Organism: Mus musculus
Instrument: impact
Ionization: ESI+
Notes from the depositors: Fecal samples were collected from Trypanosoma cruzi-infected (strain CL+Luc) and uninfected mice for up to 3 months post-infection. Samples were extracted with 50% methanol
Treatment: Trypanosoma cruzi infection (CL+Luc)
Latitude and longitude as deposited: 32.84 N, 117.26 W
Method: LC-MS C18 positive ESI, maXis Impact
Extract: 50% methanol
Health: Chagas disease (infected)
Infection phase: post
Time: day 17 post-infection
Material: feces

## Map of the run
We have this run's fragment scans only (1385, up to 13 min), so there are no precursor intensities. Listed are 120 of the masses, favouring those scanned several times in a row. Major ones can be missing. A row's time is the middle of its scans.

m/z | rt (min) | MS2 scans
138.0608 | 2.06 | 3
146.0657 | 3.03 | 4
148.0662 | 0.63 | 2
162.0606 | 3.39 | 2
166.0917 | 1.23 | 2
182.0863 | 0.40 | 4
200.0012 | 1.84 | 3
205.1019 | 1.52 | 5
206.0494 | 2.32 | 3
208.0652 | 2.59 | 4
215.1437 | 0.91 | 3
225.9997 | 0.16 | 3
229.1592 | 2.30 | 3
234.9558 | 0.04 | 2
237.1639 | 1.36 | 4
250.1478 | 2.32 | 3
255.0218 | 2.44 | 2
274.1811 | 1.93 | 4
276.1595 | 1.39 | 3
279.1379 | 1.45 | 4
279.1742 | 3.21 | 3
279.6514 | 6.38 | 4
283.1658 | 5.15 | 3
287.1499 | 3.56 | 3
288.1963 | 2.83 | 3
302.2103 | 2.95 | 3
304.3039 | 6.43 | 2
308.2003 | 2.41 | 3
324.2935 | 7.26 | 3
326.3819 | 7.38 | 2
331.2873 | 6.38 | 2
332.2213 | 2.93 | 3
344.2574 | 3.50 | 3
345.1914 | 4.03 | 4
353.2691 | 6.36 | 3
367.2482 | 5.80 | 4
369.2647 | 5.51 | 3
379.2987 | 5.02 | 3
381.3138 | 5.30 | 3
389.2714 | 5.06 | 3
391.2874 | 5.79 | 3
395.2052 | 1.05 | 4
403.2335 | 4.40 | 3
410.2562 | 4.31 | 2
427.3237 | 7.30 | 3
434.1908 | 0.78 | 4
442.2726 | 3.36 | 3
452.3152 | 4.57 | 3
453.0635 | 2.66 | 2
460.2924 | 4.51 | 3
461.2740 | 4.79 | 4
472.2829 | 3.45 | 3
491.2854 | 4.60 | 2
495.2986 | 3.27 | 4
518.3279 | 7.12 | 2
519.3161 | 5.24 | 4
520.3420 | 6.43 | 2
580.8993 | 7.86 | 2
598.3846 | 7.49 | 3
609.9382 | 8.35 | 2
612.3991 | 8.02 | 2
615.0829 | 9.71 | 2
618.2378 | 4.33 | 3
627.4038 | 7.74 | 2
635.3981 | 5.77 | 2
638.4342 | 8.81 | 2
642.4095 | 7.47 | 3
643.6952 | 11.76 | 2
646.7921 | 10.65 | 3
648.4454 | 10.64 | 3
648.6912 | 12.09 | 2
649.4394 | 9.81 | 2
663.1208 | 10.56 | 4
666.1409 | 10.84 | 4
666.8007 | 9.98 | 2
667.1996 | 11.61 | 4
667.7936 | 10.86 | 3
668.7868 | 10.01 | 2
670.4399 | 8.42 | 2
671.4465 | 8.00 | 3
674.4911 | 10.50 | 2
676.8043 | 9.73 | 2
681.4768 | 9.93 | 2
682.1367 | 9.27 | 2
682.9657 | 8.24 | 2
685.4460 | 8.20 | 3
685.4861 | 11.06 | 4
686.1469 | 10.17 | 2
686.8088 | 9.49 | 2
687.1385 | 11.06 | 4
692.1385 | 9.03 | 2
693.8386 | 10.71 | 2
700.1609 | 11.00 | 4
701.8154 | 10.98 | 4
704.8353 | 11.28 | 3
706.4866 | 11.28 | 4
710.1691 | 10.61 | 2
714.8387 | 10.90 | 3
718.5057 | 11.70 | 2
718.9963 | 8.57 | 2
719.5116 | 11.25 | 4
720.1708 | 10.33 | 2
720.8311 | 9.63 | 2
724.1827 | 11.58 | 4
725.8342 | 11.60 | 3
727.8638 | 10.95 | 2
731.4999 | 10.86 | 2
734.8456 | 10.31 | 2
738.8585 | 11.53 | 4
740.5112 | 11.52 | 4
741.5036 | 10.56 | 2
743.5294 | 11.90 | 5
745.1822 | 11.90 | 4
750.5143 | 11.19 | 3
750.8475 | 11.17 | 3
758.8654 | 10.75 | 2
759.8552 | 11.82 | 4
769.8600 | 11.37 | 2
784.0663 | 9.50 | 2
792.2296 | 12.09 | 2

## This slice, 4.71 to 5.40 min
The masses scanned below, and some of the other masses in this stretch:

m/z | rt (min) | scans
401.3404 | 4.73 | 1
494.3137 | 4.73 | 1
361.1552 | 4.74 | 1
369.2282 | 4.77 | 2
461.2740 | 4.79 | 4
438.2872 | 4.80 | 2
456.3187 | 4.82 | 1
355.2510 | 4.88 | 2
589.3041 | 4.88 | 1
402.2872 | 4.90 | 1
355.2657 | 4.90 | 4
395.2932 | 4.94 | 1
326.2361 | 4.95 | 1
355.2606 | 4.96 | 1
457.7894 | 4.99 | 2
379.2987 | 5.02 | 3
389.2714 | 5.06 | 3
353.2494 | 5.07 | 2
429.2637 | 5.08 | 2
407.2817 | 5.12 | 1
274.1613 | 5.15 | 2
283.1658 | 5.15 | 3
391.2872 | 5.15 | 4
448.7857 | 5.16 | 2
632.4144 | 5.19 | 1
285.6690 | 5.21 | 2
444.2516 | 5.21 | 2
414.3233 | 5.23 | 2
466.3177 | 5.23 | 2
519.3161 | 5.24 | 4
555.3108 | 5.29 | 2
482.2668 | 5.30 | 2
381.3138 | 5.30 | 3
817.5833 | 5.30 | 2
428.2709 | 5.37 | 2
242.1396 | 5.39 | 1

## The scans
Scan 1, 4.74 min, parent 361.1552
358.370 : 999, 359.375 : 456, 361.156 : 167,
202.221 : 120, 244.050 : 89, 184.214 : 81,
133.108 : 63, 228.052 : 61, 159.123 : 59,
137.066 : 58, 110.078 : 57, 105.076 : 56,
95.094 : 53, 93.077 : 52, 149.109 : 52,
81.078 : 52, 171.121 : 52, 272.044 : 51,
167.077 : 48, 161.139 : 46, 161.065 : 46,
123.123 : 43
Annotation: The ion is C20H22N2NaO3+. This ion alone may not settle the call. Some main peaks are unassigned, so the spectrum may be mixed.

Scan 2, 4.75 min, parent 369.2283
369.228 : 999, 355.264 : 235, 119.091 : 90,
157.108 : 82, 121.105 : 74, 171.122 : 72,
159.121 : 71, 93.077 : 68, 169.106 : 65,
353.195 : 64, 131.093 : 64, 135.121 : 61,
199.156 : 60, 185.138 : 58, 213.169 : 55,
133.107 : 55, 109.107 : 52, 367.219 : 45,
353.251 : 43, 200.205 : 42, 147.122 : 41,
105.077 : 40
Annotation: Best ion formula, uncertain: C20H33O6+.

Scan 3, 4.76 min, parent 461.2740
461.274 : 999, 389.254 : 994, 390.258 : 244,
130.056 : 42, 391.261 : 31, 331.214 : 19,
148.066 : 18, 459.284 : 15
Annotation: Ion C21H42NaO9+, likely [M+Na]+ of C21H42O9; structure open. Estimated probability 0.78.
Structure candidates for C21H42O9 [M+Na]+, most likely first:
CC(O)COC(C)COC(C)COC(C)COC(C)COC(C)COCCC(=O)O, p=24%
CC(O)COC(C)COC(C)COC(C)COC(C)COC(C)COC(C)C(=O)O (in silico), p=11%
something else, p=65%

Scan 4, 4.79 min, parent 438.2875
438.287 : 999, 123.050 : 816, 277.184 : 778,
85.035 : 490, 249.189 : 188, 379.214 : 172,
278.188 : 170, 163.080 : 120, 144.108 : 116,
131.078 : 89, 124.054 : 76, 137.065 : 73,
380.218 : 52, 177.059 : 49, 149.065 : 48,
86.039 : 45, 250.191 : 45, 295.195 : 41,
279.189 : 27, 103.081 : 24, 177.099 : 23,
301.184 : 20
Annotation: Best ion formula, uncertain: C24H40NO6+. This scan alone may not settle the call.

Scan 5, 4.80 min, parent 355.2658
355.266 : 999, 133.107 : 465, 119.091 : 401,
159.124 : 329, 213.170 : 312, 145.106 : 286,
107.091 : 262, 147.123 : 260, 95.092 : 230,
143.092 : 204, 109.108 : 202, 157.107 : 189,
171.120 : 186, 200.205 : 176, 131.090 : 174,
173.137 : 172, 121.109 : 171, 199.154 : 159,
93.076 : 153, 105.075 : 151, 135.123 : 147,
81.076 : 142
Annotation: Best ion formula, uncertain: C24H35O2+. Some main peaks are unassigned, so the spectrum may be mixed.

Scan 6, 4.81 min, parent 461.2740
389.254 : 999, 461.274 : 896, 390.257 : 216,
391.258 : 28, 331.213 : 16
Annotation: Ion C21H42NaO9+, likely [M+Na]+ of C21H42O9; structure open. Estimated probability 0.78.
Structure candidates for C21H42O9 [M+Na]+, most likely first:
CC(O)COC(C)COC(C)COC(C)COC(C)COC(C)COCCC(=O)O, p=24%
CC(O)COC(C)COC(C)COC(C)COC(C)COC(C)COC(C)C(=O)O (in silico), p=11%
something else, p=65%

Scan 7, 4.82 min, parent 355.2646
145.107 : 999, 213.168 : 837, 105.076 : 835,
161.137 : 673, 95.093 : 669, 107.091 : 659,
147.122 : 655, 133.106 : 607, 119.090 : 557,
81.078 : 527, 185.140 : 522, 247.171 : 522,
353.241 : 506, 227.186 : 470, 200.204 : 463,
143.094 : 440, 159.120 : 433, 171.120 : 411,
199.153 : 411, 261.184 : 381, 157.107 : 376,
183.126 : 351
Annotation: Best ion formula, uncertain: C24H35O2+. Some main peaks are unassigned, so the spectrum may be mixed.

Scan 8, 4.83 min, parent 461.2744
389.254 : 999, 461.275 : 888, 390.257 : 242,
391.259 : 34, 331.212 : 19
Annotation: Ion C21H42NaO9+, likely [M+Na]+ of C21H42O9; structure open. Estimated probability 0.78.
Structure candidates for C21H42O9 [M+Na]+, most likely first:
CC(O)COC(C)COC(C)COC(C)COC(C)COC(C)COCCC(=O)O, p=24%
CC(O)COC(C)COC(C)COC(C)COC(C)COC(C)COC(C)C(=O)O (in silico), p=11%
something else, p=65%

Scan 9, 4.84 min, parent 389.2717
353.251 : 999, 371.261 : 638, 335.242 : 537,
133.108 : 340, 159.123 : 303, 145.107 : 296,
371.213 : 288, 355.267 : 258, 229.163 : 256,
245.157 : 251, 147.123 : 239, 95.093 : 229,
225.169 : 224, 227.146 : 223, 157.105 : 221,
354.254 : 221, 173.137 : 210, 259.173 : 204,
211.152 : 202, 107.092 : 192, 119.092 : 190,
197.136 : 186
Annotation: Ion C24H37O4+, likely [M+H]+ of C24H36O4; structure open. Some main peaks are unassigned, so the spectrum may be mixed.

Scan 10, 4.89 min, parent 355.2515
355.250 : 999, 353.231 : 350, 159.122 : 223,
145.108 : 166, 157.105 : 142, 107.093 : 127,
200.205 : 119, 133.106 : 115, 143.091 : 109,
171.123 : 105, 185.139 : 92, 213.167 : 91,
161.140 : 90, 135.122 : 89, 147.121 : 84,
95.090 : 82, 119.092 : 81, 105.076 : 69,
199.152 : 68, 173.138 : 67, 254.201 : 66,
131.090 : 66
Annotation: Best ion formula, uncertain: C20H35O5+.

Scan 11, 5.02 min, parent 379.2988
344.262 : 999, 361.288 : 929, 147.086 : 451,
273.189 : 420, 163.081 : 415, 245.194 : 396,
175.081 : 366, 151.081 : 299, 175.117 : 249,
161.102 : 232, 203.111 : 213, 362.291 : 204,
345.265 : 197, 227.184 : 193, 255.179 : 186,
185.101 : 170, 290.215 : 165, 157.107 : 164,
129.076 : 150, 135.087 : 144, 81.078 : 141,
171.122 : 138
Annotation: Best ion formula, uncertain: C22H39N2O3+. This scan alone may not settle the call. Some main peaks are unassigned, so the spectrum may be mixed.

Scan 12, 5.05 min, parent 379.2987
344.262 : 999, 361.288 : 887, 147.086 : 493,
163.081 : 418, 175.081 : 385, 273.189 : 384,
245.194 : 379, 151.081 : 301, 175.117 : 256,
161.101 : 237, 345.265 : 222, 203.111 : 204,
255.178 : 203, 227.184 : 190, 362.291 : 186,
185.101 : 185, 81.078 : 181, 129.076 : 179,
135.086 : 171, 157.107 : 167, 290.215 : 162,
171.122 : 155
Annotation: Best ion formula, uncertain: C22H39N2O3+. Some main peaks are unassigned, so the spectrum may be mixed.

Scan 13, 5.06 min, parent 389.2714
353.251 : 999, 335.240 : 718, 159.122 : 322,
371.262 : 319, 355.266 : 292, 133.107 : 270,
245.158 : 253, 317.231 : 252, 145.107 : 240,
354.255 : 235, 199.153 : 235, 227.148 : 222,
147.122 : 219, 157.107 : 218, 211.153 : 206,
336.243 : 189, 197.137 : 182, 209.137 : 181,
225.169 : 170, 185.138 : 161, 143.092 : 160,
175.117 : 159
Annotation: The ion is C24H37O4+. This scan alone may not settle the call. Some main peaks are unassigned, so the spectrum may be mixed.

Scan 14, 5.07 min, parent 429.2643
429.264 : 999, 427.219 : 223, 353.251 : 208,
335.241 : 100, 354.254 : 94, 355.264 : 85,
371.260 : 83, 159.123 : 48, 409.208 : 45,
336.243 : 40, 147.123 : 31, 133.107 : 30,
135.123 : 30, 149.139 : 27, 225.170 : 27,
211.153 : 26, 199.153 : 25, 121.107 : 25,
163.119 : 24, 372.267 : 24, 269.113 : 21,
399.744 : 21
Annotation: The ion is C24H38NaO5+. Estimated probability 1.00.
Peaks:
429.264 C24H38NaO5+ (precursor)
353.251 C24H33O2+
335.241 C24H31O+

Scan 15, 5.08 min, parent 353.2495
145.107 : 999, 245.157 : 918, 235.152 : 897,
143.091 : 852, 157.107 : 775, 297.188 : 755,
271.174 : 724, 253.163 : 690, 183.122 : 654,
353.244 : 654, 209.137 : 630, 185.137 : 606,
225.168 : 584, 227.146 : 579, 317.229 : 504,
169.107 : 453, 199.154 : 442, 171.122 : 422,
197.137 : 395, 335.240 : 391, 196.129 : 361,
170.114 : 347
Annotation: This mass peaks at the same time as that of scan 9, and the two masses fit one molecule, C24H36O4, as [M+H]+ there and [M+H-2H2O]+ here. From this scan alone: Neutral losses: H2O to 335.240, 2 H2O to 317.229, C4H8 to 297.188. Formula candidates: C21H37O2S+, score 0.66. If C21H37O2S+: fragments: 335.240 C21H35OS+, 317.229 C21H33S+, 297.188 C17H29O2S+, 271.174 C15H27O2S+, 253.163 C15H25OS+, 245.157 C13H25O2S+, 235.152 C15H23S+, 227.146 C13H23OS+, 225.168 C14H25S+, 209.137 C13H21S+, 199.154 C12H23S+, 197.137 C12H21S+, 185.137 C11H21S+, 183.122 C11H19S+, 171.122 C10H19S+, 169.107 C10H17S+, 145.107 C8H17S+, 143.091 C8H15S+. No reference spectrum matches.

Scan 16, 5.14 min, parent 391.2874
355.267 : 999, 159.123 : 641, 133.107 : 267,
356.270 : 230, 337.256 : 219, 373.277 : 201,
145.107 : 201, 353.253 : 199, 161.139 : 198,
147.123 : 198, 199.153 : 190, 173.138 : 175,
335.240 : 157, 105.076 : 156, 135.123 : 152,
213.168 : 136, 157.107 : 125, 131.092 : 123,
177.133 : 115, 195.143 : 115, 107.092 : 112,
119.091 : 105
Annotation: The ion is C24H39O4+. This scan alone may not settle the call. Some main peaks are unassigned, so the spectrum may be mixed.

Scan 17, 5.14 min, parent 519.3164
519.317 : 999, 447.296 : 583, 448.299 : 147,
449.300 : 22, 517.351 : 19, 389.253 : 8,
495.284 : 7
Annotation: Ion C24H48NaO10+, likely [M+Na]+ of C24H48O10; structure open. Estimated probability 0.85.
Structure candidates for C24H48O10 [M+Na]+, most likely first:
CC(O)COC(C)COC(C)COC(C)COC(C)COC(C)COC(C)COCCC(=O)O, p=22%
CC(O)COC(C)COC(C)COC(C)COC(C)COC(C)COC(C)COC(C)C(=O)O (in silico), p=4%
CCCCCCCOCCOCCOCCOCCOCCOCCOCCOCCC(=O)O, p=3%
CC(CO)OCC(C)OCC(C)OCC(C)OCC(C)OCC(C)OCC(C)OCCC(=O)O (in silico), p=3%
something else, p=68%

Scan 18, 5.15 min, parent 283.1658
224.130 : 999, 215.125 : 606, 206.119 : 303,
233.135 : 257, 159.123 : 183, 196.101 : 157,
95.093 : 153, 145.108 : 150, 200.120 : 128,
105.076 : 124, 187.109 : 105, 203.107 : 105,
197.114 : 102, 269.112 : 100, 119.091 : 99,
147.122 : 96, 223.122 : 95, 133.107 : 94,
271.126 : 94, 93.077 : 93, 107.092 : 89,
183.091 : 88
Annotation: Small ions: 145.108 C5H13N4O+. No confident formula. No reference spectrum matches.

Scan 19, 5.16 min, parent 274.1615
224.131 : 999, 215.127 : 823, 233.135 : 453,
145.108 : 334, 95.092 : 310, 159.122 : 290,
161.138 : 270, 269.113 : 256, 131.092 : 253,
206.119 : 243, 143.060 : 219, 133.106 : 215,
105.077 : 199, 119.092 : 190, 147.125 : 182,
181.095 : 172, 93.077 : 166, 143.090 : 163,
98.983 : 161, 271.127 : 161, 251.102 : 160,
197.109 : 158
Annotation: Small ions: 147.125 C5H15N4O+, 145.108 C5H13N4O+. No confident formula. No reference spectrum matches.

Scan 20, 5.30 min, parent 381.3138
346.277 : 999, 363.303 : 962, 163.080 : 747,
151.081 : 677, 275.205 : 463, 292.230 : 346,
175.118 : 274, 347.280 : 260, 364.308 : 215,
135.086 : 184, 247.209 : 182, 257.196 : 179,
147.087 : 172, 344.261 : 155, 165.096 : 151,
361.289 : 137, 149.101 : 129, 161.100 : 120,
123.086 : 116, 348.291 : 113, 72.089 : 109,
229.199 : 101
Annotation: Best ion formula, uncertain: C22H41N2O3+. This scan alone may not settle the call. Some main peaks are unassigned, so the spectrum may be mixed.

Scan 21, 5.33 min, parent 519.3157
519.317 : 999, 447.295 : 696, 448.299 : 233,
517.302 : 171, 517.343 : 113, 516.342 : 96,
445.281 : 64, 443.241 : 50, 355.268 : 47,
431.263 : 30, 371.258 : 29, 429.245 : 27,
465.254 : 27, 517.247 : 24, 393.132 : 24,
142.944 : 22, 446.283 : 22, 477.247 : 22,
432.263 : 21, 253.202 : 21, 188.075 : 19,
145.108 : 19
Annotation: Best ion formula, uncertain: C24H48NaO10+. This scan alone may not settle the call. Estimated probability 0.58.
Structure candidates for C24H48O10 [M+Na]+, most likely first:
CC(O)COC(C)COC(C)COC(C)COC(C)COC(C)COC(C)COCCC(=O)O, p=12%
something else, p=88%

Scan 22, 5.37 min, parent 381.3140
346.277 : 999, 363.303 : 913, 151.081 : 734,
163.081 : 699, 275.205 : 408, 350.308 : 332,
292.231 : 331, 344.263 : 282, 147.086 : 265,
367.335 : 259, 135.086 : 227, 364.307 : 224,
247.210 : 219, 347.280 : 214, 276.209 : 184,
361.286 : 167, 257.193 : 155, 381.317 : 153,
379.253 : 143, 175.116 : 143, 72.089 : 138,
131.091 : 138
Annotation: Best ion formula, uncertain: C22H41N2O3+. Some main peaks are unassigned, so the spectrum may be mixed.

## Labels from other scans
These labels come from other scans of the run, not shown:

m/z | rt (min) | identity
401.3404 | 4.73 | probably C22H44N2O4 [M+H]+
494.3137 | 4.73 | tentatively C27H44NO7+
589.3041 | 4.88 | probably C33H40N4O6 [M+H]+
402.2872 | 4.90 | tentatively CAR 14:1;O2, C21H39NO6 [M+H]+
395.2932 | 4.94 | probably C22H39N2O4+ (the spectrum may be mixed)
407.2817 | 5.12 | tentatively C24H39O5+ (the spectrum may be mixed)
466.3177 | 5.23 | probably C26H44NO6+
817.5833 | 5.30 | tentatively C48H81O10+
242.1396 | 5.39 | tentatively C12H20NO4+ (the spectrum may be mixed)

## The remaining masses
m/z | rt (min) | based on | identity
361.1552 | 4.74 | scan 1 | probably C20H22N2NaO3+ (the spectrum may be mixed)
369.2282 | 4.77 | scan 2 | tentatively C20H33O6+
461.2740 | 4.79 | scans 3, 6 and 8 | probably C21H42O9 [M+Na]+
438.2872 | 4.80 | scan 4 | tentatively C24H40NO6+
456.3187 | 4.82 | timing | probably [M+NH4]+ of the molecule that gives 461.2740 (C21H42O9)
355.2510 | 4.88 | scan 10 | tentatively C20H35O5+
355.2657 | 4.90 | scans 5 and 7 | tentatively C24H35O2+ (the spectrum may be mixed)
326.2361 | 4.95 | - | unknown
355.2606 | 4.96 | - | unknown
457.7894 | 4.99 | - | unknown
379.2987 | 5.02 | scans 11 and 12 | tentatively C22H39N2O3+ (the spectrum may be mixed)
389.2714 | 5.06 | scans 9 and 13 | probably C24H36O4 [M+H]+ (the spectrum may be mixed)
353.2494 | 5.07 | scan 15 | unknown
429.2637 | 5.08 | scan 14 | C24H38NaO5+
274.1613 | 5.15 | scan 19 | unknown
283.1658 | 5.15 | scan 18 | unknown
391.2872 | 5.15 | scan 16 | probably C24H39O4+ (the spectrum may be mixed)
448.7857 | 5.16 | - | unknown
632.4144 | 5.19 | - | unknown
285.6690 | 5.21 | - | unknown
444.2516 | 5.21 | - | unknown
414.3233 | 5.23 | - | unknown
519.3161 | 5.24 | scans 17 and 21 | probably C24H48O10 [M+Na]+
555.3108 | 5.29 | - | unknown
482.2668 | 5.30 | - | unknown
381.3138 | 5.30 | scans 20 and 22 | tentatively C22H41N2O3+ (the spectrum may be mixed)
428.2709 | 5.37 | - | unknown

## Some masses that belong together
- At 4.79 min, 2 masses probably come from one molecule, C21H42O9: 461.2740 [M+Na]+ and 456.3187 [M+NH4]+.